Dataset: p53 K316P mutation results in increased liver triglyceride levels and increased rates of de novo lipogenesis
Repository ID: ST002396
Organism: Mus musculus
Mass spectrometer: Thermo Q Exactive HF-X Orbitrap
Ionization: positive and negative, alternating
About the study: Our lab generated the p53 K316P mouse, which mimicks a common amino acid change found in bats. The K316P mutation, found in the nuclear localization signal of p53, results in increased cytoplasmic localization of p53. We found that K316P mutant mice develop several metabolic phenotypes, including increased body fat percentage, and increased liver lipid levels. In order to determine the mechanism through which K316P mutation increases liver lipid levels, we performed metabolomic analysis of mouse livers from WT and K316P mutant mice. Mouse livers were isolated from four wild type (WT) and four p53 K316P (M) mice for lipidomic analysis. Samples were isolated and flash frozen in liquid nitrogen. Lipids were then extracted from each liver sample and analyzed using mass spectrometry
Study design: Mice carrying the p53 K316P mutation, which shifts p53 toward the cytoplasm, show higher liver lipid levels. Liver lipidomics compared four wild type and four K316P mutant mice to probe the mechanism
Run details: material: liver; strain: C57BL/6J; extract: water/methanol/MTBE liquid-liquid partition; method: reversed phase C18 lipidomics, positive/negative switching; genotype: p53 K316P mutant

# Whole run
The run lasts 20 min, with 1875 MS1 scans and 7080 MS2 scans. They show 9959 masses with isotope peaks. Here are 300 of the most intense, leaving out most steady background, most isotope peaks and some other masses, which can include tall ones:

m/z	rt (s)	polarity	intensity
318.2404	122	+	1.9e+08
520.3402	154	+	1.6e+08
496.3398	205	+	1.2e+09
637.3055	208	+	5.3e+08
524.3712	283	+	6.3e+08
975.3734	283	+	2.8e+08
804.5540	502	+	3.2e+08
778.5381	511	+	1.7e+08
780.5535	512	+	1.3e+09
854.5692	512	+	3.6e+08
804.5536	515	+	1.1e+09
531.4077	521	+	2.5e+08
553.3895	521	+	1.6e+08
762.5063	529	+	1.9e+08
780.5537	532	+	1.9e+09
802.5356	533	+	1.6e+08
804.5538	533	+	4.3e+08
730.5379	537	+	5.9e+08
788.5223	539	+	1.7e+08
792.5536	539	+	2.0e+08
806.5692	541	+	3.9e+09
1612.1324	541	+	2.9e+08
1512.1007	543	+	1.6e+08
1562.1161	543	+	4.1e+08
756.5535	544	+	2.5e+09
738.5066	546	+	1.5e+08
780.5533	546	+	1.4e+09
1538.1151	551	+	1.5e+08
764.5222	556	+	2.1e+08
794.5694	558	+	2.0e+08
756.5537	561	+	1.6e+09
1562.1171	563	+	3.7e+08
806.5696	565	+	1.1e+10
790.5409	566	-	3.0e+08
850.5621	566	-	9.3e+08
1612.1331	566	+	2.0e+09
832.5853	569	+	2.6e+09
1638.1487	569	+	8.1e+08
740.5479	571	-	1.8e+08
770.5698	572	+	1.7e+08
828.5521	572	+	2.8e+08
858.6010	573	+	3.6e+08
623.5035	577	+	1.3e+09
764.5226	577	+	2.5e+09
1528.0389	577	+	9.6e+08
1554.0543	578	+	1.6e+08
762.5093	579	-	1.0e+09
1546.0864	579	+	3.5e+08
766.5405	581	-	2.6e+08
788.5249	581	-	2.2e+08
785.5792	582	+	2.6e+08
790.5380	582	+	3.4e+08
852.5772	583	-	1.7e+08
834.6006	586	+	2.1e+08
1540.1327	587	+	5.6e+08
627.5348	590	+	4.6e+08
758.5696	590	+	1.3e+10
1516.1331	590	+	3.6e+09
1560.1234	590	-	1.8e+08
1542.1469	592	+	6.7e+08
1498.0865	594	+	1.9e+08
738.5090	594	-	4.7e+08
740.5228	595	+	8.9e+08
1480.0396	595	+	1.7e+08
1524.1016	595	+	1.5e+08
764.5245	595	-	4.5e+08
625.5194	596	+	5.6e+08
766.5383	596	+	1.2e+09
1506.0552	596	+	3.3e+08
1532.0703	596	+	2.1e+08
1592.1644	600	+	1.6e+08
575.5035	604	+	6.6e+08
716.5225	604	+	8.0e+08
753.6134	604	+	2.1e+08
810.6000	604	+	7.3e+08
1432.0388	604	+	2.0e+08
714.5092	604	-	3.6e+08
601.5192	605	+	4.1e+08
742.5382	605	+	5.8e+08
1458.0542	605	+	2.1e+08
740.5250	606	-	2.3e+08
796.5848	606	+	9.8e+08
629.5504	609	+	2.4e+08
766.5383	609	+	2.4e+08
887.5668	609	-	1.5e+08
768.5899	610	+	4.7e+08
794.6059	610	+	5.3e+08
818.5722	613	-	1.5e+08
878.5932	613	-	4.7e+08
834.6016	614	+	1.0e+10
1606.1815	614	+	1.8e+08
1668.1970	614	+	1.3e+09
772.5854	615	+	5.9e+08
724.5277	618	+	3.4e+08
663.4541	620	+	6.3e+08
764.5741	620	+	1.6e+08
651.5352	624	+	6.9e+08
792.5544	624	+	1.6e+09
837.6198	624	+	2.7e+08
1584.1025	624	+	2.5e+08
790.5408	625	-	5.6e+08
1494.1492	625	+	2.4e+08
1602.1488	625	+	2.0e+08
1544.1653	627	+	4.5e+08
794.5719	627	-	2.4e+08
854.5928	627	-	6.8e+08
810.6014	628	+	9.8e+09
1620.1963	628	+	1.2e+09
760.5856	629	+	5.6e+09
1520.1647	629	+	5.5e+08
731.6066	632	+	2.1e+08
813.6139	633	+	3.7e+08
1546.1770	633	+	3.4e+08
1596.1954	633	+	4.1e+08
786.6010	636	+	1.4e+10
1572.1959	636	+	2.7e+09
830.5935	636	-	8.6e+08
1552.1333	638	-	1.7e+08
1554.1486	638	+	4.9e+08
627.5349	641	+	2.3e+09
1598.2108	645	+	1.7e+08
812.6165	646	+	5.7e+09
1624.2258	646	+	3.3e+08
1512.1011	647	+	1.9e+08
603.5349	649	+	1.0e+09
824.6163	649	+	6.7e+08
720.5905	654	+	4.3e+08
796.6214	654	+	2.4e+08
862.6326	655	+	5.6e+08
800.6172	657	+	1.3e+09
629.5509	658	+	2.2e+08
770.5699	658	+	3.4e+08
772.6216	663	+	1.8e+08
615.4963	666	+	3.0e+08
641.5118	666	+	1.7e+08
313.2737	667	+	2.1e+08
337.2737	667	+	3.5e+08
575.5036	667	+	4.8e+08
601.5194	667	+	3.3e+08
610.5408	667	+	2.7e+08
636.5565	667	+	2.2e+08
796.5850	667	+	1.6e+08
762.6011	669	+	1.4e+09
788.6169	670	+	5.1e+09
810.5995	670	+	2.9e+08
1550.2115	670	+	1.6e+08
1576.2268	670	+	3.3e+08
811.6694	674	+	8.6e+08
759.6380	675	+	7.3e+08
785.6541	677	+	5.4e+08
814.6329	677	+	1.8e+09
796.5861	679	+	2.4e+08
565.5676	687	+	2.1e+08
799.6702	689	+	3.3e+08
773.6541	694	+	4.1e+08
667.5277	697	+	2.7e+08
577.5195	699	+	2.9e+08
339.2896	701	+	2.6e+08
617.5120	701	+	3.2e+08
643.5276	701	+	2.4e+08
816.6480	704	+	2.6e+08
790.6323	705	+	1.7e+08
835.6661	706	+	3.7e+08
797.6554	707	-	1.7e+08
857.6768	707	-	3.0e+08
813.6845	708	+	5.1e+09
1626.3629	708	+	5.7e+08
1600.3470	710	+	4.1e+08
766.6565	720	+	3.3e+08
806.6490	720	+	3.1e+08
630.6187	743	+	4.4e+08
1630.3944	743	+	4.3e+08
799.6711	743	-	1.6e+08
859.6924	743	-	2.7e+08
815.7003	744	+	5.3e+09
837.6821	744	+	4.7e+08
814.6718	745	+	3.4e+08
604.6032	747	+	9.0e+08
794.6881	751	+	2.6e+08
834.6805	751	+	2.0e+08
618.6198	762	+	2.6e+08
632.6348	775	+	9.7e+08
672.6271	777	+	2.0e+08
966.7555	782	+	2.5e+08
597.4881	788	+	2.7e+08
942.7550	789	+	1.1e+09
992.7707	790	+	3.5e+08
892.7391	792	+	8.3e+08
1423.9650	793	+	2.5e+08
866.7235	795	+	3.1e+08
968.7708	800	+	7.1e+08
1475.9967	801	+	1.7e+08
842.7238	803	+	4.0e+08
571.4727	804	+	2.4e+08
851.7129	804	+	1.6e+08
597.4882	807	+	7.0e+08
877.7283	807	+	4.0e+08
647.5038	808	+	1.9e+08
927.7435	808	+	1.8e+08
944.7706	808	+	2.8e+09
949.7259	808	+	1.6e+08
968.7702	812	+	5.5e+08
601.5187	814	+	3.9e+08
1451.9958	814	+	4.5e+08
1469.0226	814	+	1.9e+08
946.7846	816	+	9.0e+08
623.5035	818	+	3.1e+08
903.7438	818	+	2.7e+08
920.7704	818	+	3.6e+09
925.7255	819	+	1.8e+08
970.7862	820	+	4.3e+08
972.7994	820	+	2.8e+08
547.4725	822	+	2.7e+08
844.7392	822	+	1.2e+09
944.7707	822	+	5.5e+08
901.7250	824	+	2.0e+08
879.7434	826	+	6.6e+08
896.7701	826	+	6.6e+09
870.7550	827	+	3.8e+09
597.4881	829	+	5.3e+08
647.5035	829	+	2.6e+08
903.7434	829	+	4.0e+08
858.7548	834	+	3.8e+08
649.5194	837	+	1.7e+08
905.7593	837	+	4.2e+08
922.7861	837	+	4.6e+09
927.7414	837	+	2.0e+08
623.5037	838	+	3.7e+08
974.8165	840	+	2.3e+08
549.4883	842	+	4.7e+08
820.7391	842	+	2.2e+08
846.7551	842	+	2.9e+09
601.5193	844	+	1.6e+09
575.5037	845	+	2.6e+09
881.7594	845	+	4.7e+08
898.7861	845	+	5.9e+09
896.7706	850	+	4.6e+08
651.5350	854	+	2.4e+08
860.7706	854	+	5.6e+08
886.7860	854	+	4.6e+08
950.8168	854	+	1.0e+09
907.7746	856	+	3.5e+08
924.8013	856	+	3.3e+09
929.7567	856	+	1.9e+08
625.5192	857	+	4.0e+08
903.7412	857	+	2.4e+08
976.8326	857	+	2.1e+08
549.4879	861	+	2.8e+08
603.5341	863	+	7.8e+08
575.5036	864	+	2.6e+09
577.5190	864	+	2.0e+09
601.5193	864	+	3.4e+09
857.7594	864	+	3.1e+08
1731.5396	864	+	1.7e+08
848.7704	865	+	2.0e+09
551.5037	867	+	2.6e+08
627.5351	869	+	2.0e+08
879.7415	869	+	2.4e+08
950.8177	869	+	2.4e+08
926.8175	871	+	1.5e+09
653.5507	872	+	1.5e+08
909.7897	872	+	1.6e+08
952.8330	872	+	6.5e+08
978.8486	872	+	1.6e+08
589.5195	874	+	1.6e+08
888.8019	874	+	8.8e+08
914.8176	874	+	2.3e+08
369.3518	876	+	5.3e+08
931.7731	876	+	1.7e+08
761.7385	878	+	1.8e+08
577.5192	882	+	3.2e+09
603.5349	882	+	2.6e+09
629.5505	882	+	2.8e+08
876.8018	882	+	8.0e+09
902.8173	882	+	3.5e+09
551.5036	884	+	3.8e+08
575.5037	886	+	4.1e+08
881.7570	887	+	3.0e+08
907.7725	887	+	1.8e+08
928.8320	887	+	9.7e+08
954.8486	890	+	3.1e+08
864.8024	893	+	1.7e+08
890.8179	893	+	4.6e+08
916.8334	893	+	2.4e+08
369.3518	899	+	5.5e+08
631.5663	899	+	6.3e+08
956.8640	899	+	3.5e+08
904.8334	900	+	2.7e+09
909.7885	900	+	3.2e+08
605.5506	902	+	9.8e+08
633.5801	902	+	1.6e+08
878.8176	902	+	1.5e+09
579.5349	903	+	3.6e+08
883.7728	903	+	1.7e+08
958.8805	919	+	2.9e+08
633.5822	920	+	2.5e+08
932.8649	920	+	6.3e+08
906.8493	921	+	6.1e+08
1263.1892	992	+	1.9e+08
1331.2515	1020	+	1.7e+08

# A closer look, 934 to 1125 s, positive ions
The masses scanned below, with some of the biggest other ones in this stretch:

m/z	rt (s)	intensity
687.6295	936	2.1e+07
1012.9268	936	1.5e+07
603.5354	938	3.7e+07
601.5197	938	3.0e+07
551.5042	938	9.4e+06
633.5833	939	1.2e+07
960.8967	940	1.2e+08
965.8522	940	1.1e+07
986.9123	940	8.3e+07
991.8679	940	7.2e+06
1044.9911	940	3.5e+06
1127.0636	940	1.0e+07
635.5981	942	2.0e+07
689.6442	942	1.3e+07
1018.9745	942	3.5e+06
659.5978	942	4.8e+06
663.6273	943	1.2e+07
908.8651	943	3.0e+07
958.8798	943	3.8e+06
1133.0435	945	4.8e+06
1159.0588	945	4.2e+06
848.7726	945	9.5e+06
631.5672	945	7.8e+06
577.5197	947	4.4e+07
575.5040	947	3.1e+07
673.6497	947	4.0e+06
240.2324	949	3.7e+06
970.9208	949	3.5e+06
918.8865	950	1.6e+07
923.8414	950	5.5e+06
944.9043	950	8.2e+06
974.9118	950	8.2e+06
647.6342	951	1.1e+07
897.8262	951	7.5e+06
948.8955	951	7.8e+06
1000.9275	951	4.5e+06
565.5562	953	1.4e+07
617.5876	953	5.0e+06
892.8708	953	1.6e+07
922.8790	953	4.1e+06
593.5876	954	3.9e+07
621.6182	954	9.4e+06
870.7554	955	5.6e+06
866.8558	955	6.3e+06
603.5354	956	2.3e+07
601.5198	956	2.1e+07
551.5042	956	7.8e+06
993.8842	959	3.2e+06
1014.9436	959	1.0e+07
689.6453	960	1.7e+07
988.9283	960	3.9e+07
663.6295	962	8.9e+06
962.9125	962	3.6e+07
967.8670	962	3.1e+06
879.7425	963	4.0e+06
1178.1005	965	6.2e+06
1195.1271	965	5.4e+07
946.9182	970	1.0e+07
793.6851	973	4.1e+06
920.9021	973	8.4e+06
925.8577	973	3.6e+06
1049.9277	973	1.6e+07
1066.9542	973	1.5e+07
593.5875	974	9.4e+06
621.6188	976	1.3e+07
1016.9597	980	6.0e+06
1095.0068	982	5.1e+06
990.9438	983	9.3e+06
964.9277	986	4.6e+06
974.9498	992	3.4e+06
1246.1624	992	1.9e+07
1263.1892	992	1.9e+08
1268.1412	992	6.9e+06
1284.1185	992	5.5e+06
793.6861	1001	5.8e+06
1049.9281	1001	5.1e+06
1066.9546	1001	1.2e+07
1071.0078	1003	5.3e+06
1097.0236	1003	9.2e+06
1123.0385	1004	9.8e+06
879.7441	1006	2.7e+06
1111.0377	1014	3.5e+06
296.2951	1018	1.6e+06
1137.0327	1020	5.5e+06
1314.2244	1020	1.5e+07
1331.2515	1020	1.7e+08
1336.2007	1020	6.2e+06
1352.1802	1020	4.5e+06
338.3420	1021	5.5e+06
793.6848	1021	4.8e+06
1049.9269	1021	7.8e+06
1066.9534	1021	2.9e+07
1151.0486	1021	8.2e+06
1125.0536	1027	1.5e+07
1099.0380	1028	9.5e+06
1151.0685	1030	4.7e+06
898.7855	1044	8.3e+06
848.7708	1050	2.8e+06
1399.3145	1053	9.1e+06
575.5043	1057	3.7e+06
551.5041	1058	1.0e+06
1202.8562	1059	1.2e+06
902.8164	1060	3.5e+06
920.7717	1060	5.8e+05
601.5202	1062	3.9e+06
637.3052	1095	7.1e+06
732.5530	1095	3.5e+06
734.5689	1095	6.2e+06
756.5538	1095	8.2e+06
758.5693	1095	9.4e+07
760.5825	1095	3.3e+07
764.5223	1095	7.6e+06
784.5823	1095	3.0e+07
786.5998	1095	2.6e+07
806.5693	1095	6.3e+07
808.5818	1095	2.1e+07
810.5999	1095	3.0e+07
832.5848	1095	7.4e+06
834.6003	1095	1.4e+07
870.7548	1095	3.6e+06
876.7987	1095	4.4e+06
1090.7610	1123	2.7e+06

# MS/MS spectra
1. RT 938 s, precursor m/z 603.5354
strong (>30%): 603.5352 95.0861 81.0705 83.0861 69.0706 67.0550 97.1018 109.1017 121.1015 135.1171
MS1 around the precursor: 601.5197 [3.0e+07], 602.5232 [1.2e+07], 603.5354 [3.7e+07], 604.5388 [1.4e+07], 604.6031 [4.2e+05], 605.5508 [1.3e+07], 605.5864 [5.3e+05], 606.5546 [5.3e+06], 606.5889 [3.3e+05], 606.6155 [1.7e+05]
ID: The ion is C39H71O4+. (p = 1.00).
Fragment ions:
603.5352: C39H71O4+ (precursor)
135.1171: C10H15+
121.1015: C9H13+
109.1017: C8H13+
97.1018: C7H13+
95.0861: C7H11+
83.0861: C6H11+
81.0705: C6H9+
69.0706: C5H9+
67.0550: C5H7+

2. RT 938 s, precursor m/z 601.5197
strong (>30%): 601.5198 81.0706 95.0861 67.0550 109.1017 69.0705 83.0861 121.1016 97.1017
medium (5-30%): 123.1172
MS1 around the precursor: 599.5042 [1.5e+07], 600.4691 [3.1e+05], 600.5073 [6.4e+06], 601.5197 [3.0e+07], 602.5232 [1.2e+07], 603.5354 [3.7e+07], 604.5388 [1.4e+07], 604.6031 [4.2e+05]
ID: The ion is C39H69O4+. (p = 0.99). Class: Glycerolipids.
Fragment ions:
601.5198: C39H69O4+ (precursor)
123.1172: C9H15+
121.1016: C9H13+
109.1017: C8H13+
97.1017: C7H13+
95.0861: C7H11+
83.0861: C6H11+
81.0706: C6H9+
69.0705: C5H9+
67.0550: C5H7+

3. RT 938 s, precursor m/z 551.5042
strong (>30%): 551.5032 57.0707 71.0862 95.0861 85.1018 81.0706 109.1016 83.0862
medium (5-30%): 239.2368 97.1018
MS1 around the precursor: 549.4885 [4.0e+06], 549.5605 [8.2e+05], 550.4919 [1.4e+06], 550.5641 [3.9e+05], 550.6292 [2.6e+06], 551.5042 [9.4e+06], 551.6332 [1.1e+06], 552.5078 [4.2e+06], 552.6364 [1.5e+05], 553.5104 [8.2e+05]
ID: The ion is C35H67O4+. (p = 1.00). Class: Glycerolipids.
Fragment ions:
551.5032: C35H67O4+ (precursor)
239.2368: C16H31O+
109.1016: C8H13+
97.1018: C7H13+
95.0861: C7H11+
85.1018: C6H13+
83.0862: C6H11+
81.0706: C6H9+
71.0862: C5H11+
57.0707: C4H9+

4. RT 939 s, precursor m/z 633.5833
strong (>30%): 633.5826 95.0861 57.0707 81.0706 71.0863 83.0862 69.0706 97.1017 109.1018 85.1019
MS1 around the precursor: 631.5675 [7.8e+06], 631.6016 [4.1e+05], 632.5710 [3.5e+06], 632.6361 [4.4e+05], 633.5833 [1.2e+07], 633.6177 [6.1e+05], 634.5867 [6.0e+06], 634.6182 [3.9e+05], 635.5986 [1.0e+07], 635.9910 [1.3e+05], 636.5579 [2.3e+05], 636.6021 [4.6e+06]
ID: The ion is C41H77O4+. (p = 0.93). Class: Glycerolipids.
Fragment ions:
633.5826: C41H77O4+ (precursor)
109.1018: C8H13+
97.1017: C7H13+
95.0861: C7H11+
85.1019: C6H13+
83.0862: C6H11+
81.0706: C6H9+
71.0863: C5H11+
69.0706: C5H9+
57.0707: C4H9+

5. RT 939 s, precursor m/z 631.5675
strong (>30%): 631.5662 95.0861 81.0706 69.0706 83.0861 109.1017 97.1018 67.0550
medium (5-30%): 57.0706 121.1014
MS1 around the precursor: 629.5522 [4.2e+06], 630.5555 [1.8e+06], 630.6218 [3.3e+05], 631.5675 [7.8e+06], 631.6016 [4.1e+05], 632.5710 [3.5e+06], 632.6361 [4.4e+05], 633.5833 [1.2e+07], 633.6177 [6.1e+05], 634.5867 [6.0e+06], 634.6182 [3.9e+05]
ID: The ion is C41H75O4+. (p = 0.99). Class: Glycerolipids.
Fragment ions:
631.5662: C41H75O4+ (precursor)
121.1014: C9H13+
109.1017: C8H13+
97.1018: C7H13+
95.0861: C7H11+
83.0861: C6H11+
81.0706: C6H9+
69.0706: C5H9+
67.0550: C5H7+
57.0706: C4H9+

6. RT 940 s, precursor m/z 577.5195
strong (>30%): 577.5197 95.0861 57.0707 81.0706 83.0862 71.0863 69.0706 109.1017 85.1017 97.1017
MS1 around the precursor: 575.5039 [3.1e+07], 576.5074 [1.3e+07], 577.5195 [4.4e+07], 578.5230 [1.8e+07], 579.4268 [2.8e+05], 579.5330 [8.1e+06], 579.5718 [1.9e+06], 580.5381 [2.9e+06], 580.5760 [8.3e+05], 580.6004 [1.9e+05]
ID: The ion is C37H69O4+. (p = 1.00). Class: Glycerolipids.
Fragment ions:
577.5197: C37H69O4+ (precursor)
109.1017: C8H13+
97.1017: C7H13+
95.0861: C7H11+
85.1017: C6H13+
83.0862: C6H11+
81.0706: C6H9+
71.0863: C5H11+
69.0706: C5H9+
57.0707: C4H9+

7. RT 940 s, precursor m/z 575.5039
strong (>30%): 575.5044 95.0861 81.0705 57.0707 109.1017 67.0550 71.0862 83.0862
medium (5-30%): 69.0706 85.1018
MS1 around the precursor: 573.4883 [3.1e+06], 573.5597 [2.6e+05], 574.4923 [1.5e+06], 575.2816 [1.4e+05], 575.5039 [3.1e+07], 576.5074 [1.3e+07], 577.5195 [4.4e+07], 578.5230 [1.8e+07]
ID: The ion is C37H67O4+. (p = 1.00).
Fragment ions:
575.5044: C37H67O4+ (precursor)
109.1017: C8H13+
95.0861: C7H11+
85.1018: C6H13+
83.0862: C6H11+
81.0705: C6H9+
71.0862: C5H11+
69.0706: C5H9+
67.0550: C5H7+
57.0707: C4H9+

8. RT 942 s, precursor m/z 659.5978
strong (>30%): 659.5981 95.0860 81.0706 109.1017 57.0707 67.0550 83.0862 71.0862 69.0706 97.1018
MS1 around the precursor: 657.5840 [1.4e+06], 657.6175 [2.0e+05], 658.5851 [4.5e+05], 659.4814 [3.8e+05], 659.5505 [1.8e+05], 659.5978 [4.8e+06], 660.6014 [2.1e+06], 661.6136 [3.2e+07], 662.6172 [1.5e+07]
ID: The ion is C43H79O4+. (p = 0.95). Class: Glycerolipids.
Fragment ions:
659.5981: C43H79O4+ (precursor)
109.1017: C8H13+
97.1018: C7H13+
95.0860: C7H11+
83.0862: C6H11+
81.0706: C6H9+
71.0862: C5H11+
69.0706: C5H9+
67.0550: C5H7+
57.0707: C4H9+

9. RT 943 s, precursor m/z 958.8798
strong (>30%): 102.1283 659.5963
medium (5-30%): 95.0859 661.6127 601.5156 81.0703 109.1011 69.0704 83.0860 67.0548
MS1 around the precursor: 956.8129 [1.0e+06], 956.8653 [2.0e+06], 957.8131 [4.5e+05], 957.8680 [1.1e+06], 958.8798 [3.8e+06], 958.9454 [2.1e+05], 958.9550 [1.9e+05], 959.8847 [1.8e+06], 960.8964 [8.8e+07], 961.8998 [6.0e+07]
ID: The ion is C61H116NO6+. (p = 0.99).
Fragment ions:
661.6127: C43H81O4+
109.1011: C8H13+
95.0859: C7H11+
83.0860: C6H11+
81.0703: C6H9+
69.0704: C5H9+
67.0548: C5H7+

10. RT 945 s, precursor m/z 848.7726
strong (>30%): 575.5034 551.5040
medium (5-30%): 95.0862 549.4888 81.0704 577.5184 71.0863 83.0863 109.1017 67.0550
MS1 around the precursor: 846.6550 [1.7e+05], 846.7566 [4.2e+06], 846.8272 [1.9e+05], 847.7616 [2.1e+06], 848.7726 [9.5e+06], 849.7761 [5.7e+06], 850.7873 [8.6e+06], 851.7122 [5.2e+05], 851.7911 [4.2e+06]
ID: Lipid: TG 50:2 (C53H98O6, [M+NH4]+).
Fragment ions:
575.5034: C37H67O4+
551.5040: C35H67O4+
549.4888: C35H65O4+
109.1017: C8H13+
95.0862: C7H11+
83.0863: C6H11+
81.0704: C6H9+
71.0863: C5H11+
67.0550: C5H7+

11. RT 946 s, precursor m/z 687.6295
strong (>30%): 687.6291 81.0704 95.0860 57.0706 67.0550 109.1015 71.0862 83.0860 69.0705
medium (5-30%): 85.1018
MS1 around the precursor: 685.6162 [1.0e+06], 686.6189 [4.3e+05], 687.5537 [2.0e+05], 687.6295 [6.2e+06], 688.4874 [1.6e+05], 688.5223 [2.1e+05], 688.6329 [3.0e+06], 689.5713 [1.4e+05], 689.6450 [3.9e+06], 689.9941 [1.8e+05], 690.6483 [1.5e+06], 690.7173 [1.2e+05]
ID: The ion is C45H83O4+. (p = 0.93). Class: Glycerolipids.
Fragment ions:
687.6291: C45H83O4+ (precursor)
109.1015: C8H13+
95.0860: C7H11+
85.1018: C6H13+
83.0860: C6H11+
81.0704: C6H9+
71.0862: C5H11+
69.0705: C5H9+
67.0550: C5H7+
57.0706: C4H9+

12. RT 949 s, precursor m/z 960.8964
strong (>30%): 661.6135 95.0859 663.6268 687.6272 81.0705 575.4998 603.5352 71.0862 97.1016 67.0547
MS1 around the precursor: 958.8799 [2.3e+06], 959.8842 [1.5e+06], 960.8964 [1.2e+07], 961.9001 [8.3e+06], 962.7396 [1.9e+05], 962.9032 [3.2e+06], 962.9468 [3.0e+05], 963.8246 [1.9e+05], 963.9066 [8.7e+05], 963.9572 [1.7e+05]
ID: The ion is C61H118NO6+. (p = 1.00). Class: Glycerolipids.
Fragment ions:
661.6135: C43H81O4+
603.5352: C39H71O4+
97.1016: C7H13+
95.0859: C7H11+
81.0705: C6H9+
71.0862: C5H11+
67.0547: C5H7+

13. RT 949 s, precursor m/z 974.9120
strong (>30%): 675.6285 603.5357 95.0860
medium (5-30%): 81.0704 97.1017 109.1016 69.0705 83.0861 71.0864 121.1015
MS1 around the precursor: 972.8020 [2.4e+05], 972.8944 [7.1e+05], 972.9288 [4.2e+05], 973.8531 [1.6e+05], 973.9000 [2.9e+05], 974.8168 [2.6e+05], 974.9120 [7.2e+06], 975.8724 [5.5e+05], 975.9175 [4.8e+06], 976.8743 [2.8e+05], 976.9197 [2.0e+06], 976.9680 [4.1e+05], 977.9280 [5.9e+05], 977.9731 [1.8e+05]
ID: [M+NH4]+ of TG 59:2, C62H116O6 (rule-based lipid annotation). Only the total of carbons and double bonds is known.
Fragment ions:
675.6285: C44H83O4+
603.5357: C39H71O4+
121.1015: C9H13+
109.1016: C8H13+
97.1017: C7H13+
95.0860: C7H11+
83.0861: C6H11+
81.0704: C6H9+
71.0864: C5H11+
69.0705: C5H9+

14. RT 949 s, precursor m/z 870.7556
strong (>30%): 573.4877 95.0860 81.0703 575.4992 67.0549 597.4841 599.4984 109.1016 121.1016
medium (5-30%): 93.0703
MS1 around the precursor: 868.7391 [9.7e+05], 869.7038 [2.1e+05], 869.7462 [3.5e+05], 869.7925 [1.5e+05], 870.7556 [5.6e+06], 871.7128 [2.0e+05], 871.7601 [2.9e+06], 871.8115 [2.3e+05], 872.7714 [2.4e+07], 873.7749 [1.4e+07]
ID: Tentative composition C55H100NO6+.
Fragment ions:
573.4877: C37H65O4+
121.1016: C9H13+
109.1016: C8H13+
95.0860: C7H11+
93.0703: C7H9+
81.0703: C6H9+
67.0549: C5H7+

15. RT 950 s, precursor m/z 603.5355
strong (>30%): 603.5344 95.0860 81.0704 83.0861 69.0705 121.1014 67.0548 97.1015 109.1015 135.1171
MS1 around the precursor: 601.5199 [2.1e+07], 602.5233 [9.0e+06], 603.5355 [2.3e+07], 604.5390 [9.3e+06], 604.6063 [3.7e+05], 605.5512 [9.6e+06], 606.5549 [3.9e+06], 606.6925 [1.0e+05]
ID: The ion is C39H71O4+. (p = 1.00). Class: Glycerolipids.
Fragment ions:
603.5344: C39H71O4+ (precursor)
135.1171: C10H15+
121.1014: C9H13+
109.1015: C8H13+
97.1015: C7H13+
95.0860: C7H11+
83.0861: C6H11+
81.0704: C6H9+
69.0705: C5H9+
67.0548: C5H7+

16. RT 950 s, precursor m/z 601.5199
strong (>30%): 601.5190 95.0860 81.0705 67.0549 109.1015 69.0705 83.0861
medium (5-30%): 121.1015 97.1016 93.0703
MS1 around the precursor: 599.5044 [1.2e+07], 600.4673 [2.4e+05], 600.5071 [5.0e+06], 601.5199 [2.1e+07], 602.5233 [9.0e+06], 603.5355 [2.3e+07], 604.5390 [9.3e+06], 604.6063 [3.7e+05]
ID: The ion is C39H69O4+. (p = 0.99). Class: Glycerolipids.
Fragment ions:
601.5190: C39H69O4+ (precursor)
121.1015: C9H13+
109.1015: C8H13+
97.1016: C7H13+
95.0860: C7H11+
93.0703: C7H9+
83.0861: C6H11+
81.0705: C6H9+
69.0705: C5H9+
67.0549: C5H7+

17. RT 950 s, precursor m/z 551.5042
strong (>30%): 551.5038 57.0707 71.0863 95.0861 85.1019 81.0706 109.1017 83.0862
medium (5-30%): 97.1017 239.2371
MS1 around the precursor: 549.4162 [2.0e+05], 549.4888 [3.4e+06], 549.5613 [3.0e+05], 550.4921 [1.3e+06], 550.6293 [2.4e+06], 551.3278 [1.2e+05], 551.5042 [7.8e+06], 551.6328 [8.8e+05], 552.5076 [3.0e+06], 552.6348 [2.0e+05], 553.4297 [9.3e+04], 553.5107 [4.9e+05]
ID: The ion is C35H67O4+. (p = 1.00). Class: Glycerolipids.
Fragment ions:
551.5038: C35H67O4+ (precursor)
239.2371: C16H31O+
109.1017: C8H13+
97.1017: C7H13+
95.0861: C7H11+
85.1019: C6H13+
83.0862: C6H11+
81.0706: C6H9+
71.0863: C5H11+
57.0707: C4H9+

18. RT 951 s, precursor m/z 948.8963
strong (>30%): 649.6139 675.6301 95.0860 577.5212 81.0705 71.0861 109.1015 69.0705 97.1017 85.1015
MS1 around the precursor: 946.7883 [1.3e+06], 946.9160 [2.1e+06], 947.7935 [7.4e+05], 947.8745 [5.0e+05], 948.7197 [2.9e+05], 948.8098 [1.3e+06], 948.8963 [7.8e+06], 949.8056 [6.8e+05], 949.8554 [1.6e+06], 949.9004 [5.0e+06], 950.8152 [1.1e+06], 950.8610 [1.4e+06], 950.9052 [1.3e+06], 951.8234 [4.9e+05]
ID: The ion is C60H118NO6+. (p = 0.94). Class: Glycerolipids.
Fragment ions:
675.6301: C44H83O4+
649.6139: C42H81O4+
577.5212: C37H69O4+
109.1015: C8H13+
97.1017: C7H13+
95.0860: C7H11+
85.1015: C6H13+
81.0705: C6H9+
71.0861: C5H11+
69.0705: C5H9+

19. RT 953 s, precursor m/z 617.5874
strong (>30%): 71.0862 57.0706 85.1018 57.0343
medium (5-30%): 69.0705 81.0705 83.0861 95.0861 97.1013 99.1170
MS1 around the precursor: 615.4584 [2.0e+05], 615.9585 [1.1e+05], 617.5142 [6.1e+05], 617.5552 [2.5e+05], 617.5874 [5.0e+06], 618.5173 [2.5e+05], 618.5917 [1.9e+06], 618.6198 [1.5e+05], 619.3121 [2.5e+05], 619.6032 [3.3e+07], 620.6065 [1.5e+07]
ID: Tentative composition C41H77O3+. Another ion of the same compound would help confirm this. (p = 0.79).
Fragment ions:
99.1170: C7H15+
97.1013: C7H13+
95.0861: C7H11+
85.1018: C6H13+
83.0861: C6H11+
81.0705: C6H9+
71.0862: C5H11+
69.0705: C5H9+
57.0706: C4H9+
57.0343: C3H5O+

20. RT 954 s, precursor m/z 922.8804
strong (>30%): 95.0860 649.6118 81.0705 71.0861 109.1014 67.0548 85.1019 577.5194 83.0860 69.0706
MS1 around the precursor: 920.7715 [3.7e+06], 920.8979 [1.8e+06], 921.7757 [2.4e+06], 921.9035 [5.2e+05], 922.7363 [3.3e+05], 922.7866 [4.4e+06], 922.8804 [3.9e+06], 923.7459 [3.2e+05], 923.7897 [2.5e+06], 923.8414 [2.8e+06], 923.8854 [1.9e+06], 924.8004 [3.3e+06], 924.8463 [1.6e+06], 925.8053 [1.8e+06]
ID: Tentative composition C58H116NO6+.
Fragment ions:
109.1014: C8H13+
95.0860: C7H11+
85.1019: C6H13+
83.0860: C6H11+
81.0705: C6H9+
71.0861: C5H11+
69.0706: C5H9+
67.0548: C5H7+

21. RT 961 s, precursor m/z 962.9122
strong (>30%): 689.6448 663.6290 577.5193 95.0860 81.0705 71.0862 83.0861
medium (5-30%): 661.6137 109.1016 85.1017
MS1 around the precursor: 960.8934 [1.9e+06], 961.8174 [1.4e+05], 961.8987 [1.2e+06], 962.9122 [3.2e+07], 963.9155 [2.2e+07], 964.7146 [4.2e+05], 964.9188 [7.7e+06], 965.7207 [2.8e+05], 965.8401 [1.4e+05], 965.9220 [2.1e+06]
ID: Lipid: TG 58:1 (C61H116O6, [M+NH4]+). Only the total of carbons and double bonds is known.
Fragment ions:
689.6448: C45H85O4+
663.6290: C43H83O4+
661.6137: C43H81O4+
577.5193: C37H69O4+
109.1016: C8H13+
95.0860: C7H11+
85.1017: C6H13+
83.0861: C6H11+
81.0705: C6H9+
71.0862: C5H11+

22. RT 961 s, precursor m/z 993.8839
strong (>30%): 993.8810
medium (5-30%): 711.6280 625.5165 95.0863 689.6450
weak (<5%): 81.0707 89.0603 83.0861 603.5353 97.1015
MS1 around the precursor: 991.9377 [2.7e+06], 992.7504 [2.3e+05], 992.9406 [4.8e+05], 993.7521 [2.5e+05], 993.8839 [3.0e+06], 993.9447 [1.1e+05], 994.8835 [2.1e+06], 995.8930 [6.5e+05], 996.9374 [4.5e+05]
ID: Likely formula C63H118O6 ([M+Na]+, ion C63H118NaO6+). (p = 0.92). Class: Glycerolipids.
Fragment ions:
993.8810: C63H118NaO6+ (precursor)
625.5165: C39H70NaO4+
97.1015: C7H13+
95.0863: C7H11+
83.0861: C6H11+
81.0707: C6H9+

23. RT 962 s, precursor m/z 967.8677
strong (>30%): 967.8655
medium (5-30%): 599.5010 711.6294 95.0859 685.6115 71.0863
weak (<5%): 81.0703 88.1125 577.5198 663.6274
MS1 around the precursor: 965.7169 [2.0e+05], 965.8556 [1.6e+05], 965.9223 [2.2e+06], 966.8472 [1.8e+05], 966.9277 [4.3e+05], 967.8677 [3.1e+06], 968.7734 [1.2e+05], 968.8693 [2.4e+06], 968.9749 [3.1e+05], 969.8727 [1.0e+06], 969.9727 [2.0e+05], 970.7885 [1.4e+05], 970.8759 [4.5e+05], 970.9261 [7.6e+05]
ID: Elutes with scan 21, and together they fit one molecule, C61H116O6, as [M+NH4]+ there and [M+Na]+ here. That would make the ion C61H116NaO6+.
Fragment ions:
967.8655: C61H116NaO6+ (precursor)
711.6294: C45H84NaO4+
685.6115: C43H82NaO4+
663.6274: C41H84NaO4+
599.5010: C37H68NaO4+
95.0859: C7H11+
81.0703: C6H9+
71.0863: C5H11+

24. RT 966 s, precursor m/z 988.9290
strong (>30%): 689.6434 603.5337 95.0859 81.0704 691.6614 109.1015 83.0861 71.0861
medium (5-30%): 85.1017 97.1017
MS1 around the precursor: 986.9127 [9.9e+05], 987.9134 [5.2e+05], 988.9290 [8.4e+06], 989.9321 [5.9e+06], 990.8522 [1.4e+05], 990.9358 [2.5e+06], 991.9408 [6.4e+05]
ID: Comes out with scan 22, and the two masses fit one molecule, C63H118O6, as [M+Na]+ there and [M+NH4]+ here. [M+NH4]+ of TG 60:2, C63H118O6 (rule-based lipid annotation). Only the total of carbons and double bonds is known.
Fragment ions:
691.6614: C45H87O4+
109.1015: C8H13+
97.1017: C7H13+
95.0859: C7H11+
85.1017: C6H13+
83.0861: C6H11+
81.0704: C6H9+
71.0861: C5H11+

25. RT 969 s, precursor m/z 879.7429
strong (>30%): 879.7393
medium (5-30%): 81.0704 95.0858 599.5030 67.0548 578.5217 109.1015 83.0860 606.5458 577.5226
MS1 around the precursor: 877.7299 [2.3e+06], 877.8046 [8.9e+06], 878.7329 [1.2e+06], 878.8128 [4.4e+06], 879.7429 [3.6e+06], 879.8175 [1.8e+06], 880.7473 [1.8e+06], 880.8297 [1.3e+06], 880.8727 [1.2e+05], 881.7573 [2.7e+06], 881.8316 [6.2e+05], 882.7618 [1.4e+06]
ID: Likely formula C55H100O6 ([M+Na]+, ion C55H100NaO6+). (p = 0.75). Class: Glycerolipids. A better scan would help confirm this.
Fragment ions:
879.7393: C55H100NaO6+ (precursor)
577.5226: C37H69O4+
109.1015: C8H13+
95.0858: C7H11+
83.0860: C6H11+
81.0704: C6H9+
67.0548: C5H7+

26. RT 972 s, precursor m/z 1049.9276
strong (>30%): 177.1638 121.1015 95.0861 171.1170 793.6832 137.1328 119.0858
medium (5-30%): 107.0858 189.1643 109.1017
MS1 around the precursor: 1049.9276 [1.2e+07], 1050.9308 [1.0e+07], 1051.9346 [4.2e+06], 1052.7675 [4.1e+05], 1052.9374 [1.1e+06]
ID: Low-mass fragments fit 171.1170 C13H15+, 137.1328 C10H17+, 121.1015 C9H13+, 119.0858 C9H11+, 109.1017 C8H13+, 107.0858 C8H11+, 95.0861 C7H11+.

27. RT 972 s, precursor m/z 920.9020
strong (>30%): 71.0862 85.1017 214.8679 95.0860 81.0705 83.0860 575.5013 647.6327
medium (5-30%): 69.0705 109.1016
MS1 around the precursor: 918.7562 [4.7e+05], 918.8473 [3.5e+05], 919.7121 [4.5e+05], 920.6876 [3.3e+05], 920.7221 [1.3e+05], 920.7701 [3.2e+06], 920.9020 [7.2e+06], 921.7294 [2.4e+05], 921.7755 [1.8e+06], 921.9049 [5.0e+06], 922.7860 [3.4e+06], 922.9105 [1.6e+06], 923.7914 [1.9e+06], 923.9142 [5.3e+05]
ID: Tentative composition C59H118NO5+.
Fragment ions:
109.1016: C8H13+
95.0860: C7H11+
85.1017: C6H13+
83.0860: C6H11+
81.0705: C6H9+
71.0862: C5H11+
69.0705: C5H9+

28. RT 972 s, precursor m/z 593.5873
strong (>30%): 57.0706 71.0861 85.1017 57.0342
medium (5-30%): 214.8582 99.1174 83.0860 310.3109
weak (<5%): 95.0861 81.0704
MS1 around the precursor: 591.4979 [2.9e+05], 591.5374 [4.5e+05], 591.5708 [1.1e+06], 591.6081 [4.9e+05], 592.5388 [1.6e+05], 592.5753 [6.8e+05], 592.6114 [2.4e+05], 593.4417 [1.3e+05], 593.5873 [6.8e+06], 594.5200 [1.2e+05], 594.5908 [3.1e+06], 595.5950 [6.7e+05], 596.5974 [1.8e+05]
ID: Candidate ion formulas, none certain: C39H77O3+ 0.87. If right, neutral C39H76O3, [M+H]+. If C39H77O3+: peaks explained: 99.1174 C7H15+, 95.0861 C7H11+, 85.1017 C6H13+, 83.0860 C6H11+, 81.0704 C6H9+, 71.0861 C5H11+, 57.0706 C4H9+, 57.0342 C3H5O+.

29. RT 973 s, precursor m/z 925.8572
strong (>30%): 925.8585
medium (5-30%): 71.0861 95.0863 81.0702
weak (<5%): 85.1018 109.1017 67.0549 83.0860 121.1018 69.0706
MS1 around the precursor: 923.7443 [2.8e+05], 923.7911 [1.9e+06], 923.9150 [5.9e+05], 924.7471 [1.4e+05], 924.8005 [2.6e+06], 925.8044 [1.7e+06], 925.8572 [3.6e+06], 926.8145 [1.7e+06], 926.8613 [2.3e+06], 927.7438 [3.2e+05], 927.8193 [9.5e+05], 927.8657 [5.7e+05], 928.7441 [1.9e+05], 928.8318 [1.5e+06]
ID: Tentative composition C59H114NaO5+.
Fragment ions:
925.8585: C59H114NaO5+ (precursor)
121.1018: C9H13+
109.1017: C8H13+
95.0863: C7H11+
85.1018: C6H13+
83.0860: C6H11+
81.0702: C6H9+
71.0861: C5H11+
69.0706: C5H9+
67.0549: C5H7+

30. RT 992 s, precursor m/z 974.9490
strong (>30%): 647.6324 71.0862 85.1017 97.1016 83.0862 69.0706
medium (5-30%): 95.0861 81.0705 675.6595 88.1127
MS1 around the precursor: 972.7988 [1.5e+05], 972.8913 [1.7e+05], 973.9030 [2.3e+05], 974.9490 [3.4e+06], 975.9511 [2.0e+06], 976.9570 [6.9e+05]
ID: The ion is C63H124NO5+. (p = 0.95). Class: Glycerolipids.
Fragment ions:
97.1016: C7H13+
95.0861: C7H11+
85.1017: C6H13+
83.0862: C6H11+
81.0705: C6H9+
71.0862: C5H11+
69.0706: C5H9+

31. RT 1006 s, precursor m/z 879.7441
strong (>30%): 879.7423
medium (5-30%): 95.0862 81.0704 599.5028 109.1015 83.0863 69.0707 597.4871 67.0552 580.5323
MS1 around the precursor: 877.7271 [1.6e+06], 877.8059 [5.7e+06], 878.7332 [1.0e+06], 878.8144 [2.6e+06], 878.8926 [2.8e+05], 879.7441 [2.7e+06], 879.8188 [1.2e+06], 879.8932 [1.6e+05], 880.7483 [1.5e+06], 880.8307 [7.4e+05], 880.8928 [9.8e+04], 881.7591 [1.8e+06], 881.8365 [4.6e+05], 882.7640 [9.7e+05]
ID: Likely formula C55H100O6 ([M+Na]+, ion C55H100NaO6+). (p = 0.88). Class: Glycerolipids. A better scan would help confirm this.
Fragment ions:
879.7423: C55H100NaO6+ (precursor)
109.1015: C8H13+
95.0862: C7H11+
83.0863: C6H11+
81.0704: C6H9+
69.0707: C5H9+
67.0552: C5H7+

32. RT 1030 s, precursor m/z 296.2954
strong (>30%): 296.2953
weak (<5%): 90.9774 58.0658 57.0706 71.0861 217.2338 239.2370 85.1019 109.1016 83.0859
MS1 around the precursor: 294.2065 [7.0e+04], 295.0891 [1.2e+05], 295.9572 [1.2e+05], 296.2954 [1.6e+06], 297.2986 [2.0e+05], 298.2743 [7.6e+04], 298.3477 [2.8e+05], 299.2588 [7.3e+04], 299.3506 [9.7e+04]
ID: Tentative composition C19H38NO+. (p = 0.85).
Ranked candidates for C19H37NO [M+H]+:
0.09 N-ethenyl-N-methylhexadecanamide, C=CN(C)C(=O)CCCCCCCCCCCCCCC
0.04 N-cyclopropylhexadecanamide, CCCCCCCCCCCCCCCC(=O)NC1CC1
0.87 other
Fragment ions:
296.2953: C19H38NO+ (precursor)
239.2370: C16H31O+
109.1016: C8H13+
85.1019: C6H13+
83.0859: C6H11+
71.0861: C5H11+
58.0658: C3H8N+
57.0706: C4H9+

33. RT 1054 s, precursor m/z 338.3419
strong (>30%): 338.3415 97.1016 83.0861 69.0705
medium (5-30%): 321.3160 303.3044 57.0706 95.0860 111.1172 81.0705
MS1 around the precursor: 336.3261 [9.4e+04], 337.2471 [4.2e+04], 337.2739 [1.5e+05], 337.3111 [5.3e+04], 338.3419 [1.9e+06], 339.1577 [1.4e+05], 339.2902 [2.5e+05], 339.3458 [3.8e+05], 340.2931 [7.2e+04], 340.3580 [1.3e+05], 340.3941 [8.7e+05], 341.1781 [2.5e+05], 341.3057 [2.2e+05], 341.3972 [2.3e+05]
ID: The ion is C22H44NO+. (p = 1.00). Class: Fatty Acyls. May be an in-source fragment.
Fragment ions:
338.3415: C22H44NO+ (precursor)
321.3160: C22H41O+
303.3044: C22H39+
111.1172: C8H15+
97.1016: C7H13+
95.0860: C7H11+
83.0861: C6H11+
81.0705: C6H9+
69.0705: C5H9+
57.0706: C4H9+

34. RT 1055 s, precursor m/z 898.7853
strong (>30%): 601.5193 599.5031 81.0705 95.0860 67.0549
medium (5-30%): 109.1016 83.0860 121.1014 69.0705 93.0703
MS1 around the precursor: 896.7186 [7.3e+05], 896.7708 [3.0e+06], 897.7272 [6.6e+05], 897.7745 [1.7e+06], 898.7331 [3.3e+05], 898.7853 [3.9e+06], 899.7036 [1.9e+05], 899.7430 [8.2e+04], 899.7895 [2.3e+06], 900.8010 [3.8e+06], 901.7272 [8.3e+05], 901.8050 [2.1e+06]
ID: Level 3: TG 54:5 | C57H100O6 | [M+NH4]+.
Fragment ions:
601.5193: C39H69O4+
599.5031: C39H67O4+
121.1014: C9H13+
109.1016: C8H13+
95.0860: C7H11+
93.0703: C7H9+
83.0860: C6H11+
81.0705: C6H9+
69.0705: C5H9+
67.0549: C5H7+

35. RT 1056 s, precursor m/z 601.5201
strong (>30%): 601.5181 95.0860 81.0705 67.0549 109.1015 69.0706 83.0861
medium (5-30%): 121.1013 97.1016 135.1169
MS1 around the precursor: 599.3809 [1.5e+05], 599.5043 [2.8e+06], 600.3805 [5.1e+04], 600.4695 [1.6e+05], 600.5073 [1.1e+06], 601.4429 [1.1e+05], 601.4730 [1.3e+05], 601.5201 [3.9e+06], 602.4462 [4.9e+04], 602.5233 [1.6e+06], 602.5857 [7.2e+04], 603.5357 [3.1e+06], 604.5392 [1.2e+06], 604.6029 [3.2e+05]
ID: The ion is C39H69O4+. (p = 0.99). Class: Glycerolipids.
Fragment ions:
601.5181: C39H69O4+ (precursor)
135.1169: C10H15+
121.1013: C9H13+
109.1015: C8H13+
97.1016: C7H13+
95.0860: C7H11+
83.0861: C6H11+
81.0705: C6H9+
69.0706: C5H9+
67.0549: C5H7+

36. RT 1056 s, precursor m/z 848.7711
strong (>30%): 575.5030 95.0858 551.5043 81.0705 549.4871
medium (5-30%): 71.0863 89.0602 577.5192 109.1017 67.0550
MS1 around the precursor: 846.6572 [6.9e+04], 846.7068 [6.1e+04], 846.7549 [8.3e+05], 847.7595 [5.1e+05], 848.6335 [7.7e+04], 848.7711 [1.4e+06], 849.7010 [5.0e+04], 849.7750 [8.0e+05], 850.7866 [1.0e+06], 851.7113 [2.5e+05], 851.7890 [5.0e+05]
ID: Level 3: TG 50:2 | C53H98O6 | [M+NH4]+.
Fragment ions:
577.5192: C37H69O4+
575.5030: C37H67O4+
551.5043: C35H67O4+
109.1017: C8H13+
95.0858: C7H11+
81.0705: C6H9+
71.0863: C5H11+
67.0550: C5H7+

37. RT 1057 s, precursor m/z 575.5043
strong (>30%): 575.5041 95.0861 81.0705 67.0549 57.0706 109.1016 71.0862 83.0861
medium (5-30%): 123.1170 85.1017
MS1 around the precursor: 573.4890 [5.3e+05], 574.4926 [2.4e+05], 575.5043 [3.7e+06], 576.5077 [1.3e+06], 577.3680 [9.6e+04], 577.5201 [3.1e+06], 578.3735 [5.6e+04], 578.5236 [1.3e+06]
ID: The ion is C37H67O4+. (p = 1.00). Class: Glycerolipids.
Fragment ions:
575.5041: C37H67O4+ (precursor)
123.1170: C9H15+
109.1016: C8H13+
95.0861: C7H11+
85.1017: C6H13+
83.0861: C6H11+
81.0705: C6H9+
71.0862: C5H11+
67.0549: C5H7+
57.0706: C4H9+

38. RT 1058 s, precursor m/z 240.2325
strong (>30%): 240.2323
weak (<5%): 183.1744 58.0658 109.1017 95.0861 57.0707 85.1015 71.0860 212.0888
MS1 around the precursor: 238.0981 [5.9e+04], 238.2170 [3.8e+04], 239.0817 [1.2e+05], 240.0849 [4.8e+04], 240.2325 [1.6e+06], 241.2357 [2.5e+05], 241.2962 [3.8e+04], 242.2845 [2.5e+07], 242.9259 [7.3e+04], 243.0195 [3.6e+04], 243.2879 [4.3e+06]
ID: The ion is C15H30NO+. (p = 1.00).
Fragment ions:
240.2323: C15H30NO+ (precursor)
183.1744: C12H23O+
109.1017: C8H13+
95.0861: C7H11+
85.1015: C6H13+
71.0860: C5H11+
58.0658: C3H8N+
57.0707: C4H9+

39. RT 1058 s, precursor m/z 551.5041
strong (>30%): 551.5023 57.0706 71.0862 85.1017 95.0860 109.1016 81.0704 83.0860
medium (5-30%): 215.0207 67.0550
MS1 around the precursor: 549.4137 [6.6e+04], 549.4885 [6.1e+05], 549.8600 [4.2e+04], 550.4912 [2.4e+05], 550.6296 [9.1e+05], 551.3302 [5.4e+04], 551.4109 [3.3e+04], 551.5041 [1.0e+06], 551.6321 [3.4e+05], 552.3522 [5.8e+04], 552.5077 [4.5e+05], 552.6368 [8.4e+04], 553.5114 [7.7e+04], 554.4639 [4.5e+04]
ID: The ion is C35H67O4+. (p = 1.00). Class: Glycerolipids.
Fragment ions:
551.5023: C35H67O4+ (precursor)
109.1016: C8H13+
95.0860: C7H11+
85.1017: C6H13+
83.0860: C6H11+
81.0704: C6H9+
71.0862: C5H11+
67.0550: C5H7+
57.0706: C4H9+

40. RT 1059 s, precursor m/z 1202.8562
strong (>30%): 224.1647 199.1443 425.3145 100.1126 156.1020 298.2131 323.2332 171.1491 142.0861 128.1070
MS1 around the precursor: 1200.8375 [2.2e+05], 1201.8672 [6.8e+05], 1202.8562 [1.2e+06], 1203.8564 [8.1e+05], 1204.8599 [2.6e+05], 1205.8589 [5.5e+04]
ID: Likely formula C62H111N11O12 ([M+H]+, ion C62H112N11O12+). (p = 0.98). Class: Peptidomimetics.
Fragment ions:
323.2332: C18H31N2O3+
298.2131: C15H28N3O3+
224.1647: C13H22NO2+
199.1443: C10H19N2O2+
171.1491: C9H19N2O+
156.1020: C8H14NO2+
142.0861: C7H12NO2+
128.1070: C7H14NO+
100.1126: C6H14N+

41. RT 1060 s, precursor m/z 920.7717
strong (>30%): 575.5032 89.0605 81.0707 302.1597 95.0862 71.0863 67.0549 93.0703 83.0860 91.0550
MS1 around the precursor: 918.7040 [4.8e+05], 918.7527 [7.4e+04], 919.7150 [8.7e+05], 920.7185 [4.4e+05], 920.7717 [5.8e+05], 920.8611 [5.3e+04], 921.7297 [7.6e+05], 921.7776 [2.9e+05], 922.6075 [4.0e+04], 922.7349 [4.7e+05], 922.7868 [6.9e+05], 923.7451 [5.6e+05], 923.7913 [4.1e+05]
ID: The ion is C59H102NO6+. (p = 0.98).
Fragment ions:
575.5032: C37H67O4+
302.1597: C14H24NO6+
95.0862: C7H11+
93.0703: C7H9+
91.0550: C7H7+
83.0860: C6H11+
81.0707: C6H9+
71.0863: C5H11+
67.0549: C5H7+

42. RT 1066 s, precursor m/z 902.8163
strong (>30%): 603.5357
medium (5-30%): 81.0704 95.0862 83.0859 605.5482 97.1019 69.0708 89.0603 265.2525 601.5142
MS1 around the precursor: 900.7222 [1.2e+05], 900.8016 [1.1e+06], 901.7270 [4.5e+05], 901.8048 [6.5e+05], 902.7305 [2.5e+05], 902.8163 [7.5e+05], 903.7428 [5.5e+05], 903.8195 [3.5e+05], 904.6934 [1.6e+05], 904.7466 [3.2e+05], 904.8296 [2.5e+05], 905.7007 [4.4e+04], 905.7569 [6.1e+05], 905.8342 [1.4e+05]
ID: Lipid: TG 54:3 (C57H104O6, [M+NH4]+). Only the total of carbons and double bonds is known.
Fragment ions:
603.5357: C39H71O4+
265.2525: C18H33O+
97.1019: C7H13+
95.0862: C7H11+
83.0859: C6H11+
81.0704: C6H9+
69.0708: C5H9+

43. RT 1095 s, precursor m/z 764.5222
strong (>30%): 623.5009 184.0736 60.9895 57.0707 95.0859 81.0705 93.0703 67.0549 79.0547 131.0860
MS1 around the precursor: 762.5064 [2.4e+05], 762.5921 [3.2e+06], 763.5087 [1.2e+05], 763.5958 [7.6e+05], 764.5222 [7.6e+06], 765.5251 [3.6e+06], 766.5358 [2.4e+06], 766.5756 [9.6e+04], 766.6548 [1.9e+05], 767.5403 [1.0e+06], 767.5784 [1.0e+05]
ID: The ion is C43H75NO8P+. (p = 0.99). Class: Glycerophospholipids.
Fragment ions:
184.0736: C5H15NO4P+
131.0860: C10H11+
95.0859: C7H11+
93.0703: C7H9+
81.0705: C6H9+
79.0547: C6H7+
67.0549: C5H7+
57.0707: C4H9+

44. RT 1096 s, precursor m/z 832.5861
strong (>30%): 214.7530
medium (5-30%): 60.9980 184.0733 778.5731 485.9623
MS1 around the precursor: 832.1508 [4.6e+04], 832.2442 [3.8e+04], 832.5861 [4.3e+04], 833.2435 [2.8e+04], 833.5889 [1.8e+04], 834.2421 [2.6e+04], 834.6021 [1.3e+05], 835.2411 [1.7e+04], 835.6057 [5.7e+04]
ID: The ion is C46H84NNaO8P+. Another ion of the same compound would help confirm this. Some main peaks are unassigned, so the spectrum may be mixed. The spectrum may be mixed.

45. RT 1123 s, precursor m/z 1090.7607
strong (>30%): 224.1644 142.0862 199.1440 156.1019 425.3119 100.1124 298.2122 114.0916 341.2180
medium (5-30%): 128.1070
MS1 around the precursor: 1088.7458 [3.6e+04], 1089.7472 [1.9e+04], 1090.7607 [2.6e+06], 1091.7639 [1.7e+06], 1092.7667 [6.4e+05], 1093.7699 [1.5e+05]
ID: Likely formula C55H99N11O11 ([M+H]+, ion C55H100N11O11+). (p = 0.78).
Ranked candidates for C55H99N11O11 [M+H]+:
0.17 CCC1NC(=O)CN(C)C(=O)C(C(C)C)N(C)C(=O)C(CC(C)C)N(C)C(=O)C(CC(C)C)N(C)C(=O)C(C)NC(=O)C(C)NC(=O)C(CC(C)C)N(C)C(=O)C(C(C)C)NC(=O)C(CC(C)C)N(C)C(=O)CN(C)C1=O
0.83 other
Fragment ions:
199.1440: C10H19N2O2+
156.1019: C8H14NO2+
142.0862: C7H12NO2+
128.1070: C7H14NO+
114.0916: C6H12NO+
100.1124: C6H14N+

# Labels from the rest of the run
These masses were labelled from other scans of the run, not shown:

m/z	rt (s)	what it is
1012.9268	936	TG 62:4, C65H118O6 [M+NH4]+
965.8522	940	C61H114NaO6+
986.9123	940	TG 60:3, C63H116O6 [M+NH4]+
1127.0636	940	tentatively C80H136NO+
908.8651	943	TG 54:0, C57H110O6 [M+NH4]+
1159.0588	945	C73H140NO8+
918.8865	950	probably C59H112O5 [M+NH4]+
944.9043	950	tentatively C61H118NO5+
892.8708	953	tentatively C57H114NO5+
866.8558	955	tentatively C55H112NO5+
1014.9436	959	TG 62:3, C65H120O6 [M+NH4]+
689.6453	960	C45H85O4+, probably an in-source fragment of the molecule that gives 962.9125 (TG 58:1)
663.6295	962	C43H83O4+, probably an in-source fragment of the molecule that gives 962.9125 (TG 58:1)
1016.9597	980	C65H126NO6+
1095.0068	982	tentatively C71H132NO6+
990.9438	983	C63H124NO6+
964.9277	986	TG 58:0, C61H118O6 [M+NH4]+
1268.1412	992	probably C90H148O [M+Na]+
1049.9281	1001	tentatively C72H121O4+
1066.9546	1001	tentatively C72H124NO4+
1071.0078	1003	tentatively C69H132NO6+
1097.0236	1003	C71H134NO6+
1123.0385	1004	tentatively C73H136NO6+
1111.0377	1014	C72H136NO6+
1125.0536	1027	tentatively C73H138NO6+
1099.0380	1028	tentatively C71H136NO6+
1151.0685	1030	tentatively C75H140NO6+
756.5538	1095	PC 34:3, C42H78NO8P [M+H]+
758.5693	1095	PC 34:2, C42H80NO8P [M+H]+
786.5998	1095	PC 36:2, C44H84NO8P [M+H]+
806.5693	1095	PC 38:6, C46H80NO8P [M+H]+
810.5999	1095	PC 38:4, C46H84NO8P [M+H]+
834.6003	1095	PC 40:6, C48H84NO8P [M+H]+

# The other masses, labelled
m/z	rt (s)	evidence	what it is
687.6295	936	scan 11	C45H83O4+
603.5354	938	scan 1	C39H71O4+
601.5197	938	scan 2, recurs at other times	C39H69O4+ (perhaps background, or a peak's tail)
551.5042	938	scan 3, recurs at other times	C35H67O4+ (perhaps background, or a peak's tail)
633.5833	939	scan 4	C41H77O4+
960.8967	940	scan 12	C61H118NO6+
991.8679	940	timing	probably [M+Na]+ of the molecule that gives 986.9123 (TG 60:3)
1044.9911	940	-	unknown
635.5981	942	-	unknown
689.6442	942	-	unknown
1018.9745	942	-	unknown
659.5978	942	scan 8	C43H79O4+
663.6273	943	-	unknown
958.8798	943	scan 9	C61H116NO6+
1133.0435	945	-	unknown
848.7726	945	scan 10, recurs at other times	TG 50:2, C53H98O6 [M+NH4]+ (perhaps background, or a peak's tail)
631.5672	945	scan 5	C41H75O4+
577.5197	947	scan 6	C37H69O4+
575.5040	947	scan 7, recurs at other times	C37H67O4+ (perhaps background, or a peak's tail)
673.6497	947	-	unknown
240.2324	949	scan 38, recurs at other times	C15H30NO+ (perhaps background, or a peak's tail)
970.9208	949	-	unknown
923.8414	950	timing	probably [M+Na]+ of the molecule that gives 918.8865 (C59H112O5)
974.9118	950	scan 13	TG 59:2, C62H116O6 [M+NH4]+
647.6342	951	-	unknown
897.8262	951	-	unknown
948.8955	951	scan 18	C60H118NO6+
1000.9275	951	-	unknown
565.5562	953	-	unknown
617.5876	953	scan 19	tentatively C41H77O3+
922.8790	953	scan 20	tentatively C58H116NO6+
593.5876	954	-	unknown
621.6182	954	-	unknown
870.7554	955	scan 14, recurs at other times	tentatively C55H100NO6+ (perhaps background, or a peak's tail)
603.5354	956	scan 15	C39H71O4+
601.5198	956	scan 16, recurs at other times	C39H69O4+ (perhaps background, or a peak's tail)
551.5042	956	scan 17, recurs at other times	C35H67O4+ (perhaps background, or a peak's tail)
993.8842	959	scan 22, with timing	probably [M+Na]+ of the molecule that gives 988.9283 (TG 60:2)
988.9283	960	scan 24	TG 60:2, C63H118O6 [M+NH4]+
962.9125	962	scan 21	TG 58:1, C61H116O6 [M+NH4]+
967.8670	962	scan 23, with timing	probably [M+Na]+ of the molecule that gives 962.9125 (TG 58:1)
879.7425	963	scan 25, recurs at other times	probably C55H100O6 [M+Na]+ (perhaps background, or a peak's tail)
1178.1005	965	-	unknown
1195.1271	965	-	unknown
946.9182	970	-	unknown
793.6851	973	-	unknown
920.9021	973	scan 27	tentatively C59H118NO5+
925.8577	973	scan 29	tentatively C59H114NaO5+
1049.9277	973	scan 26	unknown
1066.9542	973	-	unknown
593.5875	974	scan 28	unknown
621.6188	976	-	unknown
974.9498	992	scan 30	C63H124NO5+
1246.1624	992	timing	probably [M+H]+ of the molecule that gives 1268.1412 (C90H148O)
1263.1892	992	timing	probably [M+NH4]+ of the molecule that gives 1268.1412 (C90H148O)
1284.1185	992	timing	probably [M+K]+ of the molecule that gives 1268.1412 (C90H148O)
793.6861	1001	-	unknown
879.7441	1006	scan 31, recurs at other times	probably C55H100O6 [M+Na]+ (perhaps background, or a peak's tail)
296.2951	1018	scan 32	tentatively C19H38NO+
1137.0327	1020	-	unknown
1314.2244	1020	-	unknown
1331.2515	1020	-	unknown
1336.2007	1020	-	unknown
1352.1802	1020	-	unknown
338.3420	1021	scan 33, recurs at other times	C22H44NO+ (perhaps background, or a peak's tail)
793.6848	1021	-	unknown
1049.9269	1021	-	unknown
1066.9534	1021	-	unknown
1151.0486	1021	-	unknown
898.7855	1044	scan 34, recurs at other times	TG 54:5, C57H100O6 [M+NH4]+ (perhaps background, or a peak's tail)
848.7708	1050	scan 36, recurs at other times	TG 50:2, C53H98O6 [M+NH4]+ (perhaps background, or a peak's tail)
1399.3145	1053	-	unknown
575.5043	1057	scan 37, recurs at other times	C37H67O4+ (perhaps background, or a peak's tail)
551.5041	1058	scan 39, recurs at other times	C35H67O4+ (perhaps background, or a peak's tail)
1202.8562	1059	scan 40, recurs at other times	probably C62H111N11O12 [M+H]+ (perhaps background, or a peak's tail)
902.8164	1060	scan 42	TG 54:3, C57H104O6 [M+NH4]+
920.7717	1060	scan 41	C59H102NO6+
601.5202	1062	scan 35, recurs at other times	C39H69O4+ (perhaps background, or a peak's tail)
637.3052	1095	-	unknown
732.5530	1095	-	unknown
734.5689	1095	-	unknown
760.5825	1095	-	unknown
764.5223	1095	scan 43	C43H75NO8P+
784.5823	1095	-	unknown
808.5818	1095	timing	probably [M+Na]+ of the molecule that gives 786.5998 (PC 36:2)
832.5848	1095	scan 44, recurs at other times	probably C46H84NNaO8P+ (the spectrum may be mixed) (perhaps background, or a peak's tail)
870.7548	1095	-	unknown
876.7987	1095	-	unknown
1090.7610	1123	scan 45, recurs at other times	probably C55H99N11O11 [M+H]+ (perhaps background, or a peak's tail)

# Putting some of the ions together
- At 940 s, 2 masses probably come from one molecule, TG 60:3 (C63H116O6): 986.9123 [M+NH4]+ and 991.8679 [M+Na]+.
- At 950 s, 2 masses probably come from one molecule, C59H112O5: 918.8865 [M+NH4]+ and 923.8414 [M+Na]+.
- At 960 s, 2 masses probably come from one molecule, TG 60:2 (C63H118O6): 988.9283 [M+NH4]+ and 993.8842 [M+Na]+.
- At 962 s, 4 masses probably come from one molecule, TG 58:1 (C61H116O6): 962.9125 [M+NH4]+, 967.8670 [M+Na]+, 663.6295 fragment and 689.6453 fragment.
- At 992 s, 4 masses probably come from one molecule, C90H148O: 1268.1412 [M+Na]+, 1246.1624 [M+H]+, 1263.1892 [M+NH4]+ and 1284.1185 [M+K]+.
- At 1095 s, 2 masses probably come from one molecule, PC 36:2 (C44H84NO8P): 786.5998 [M+H]+ and 808.5818 [M+Na]+.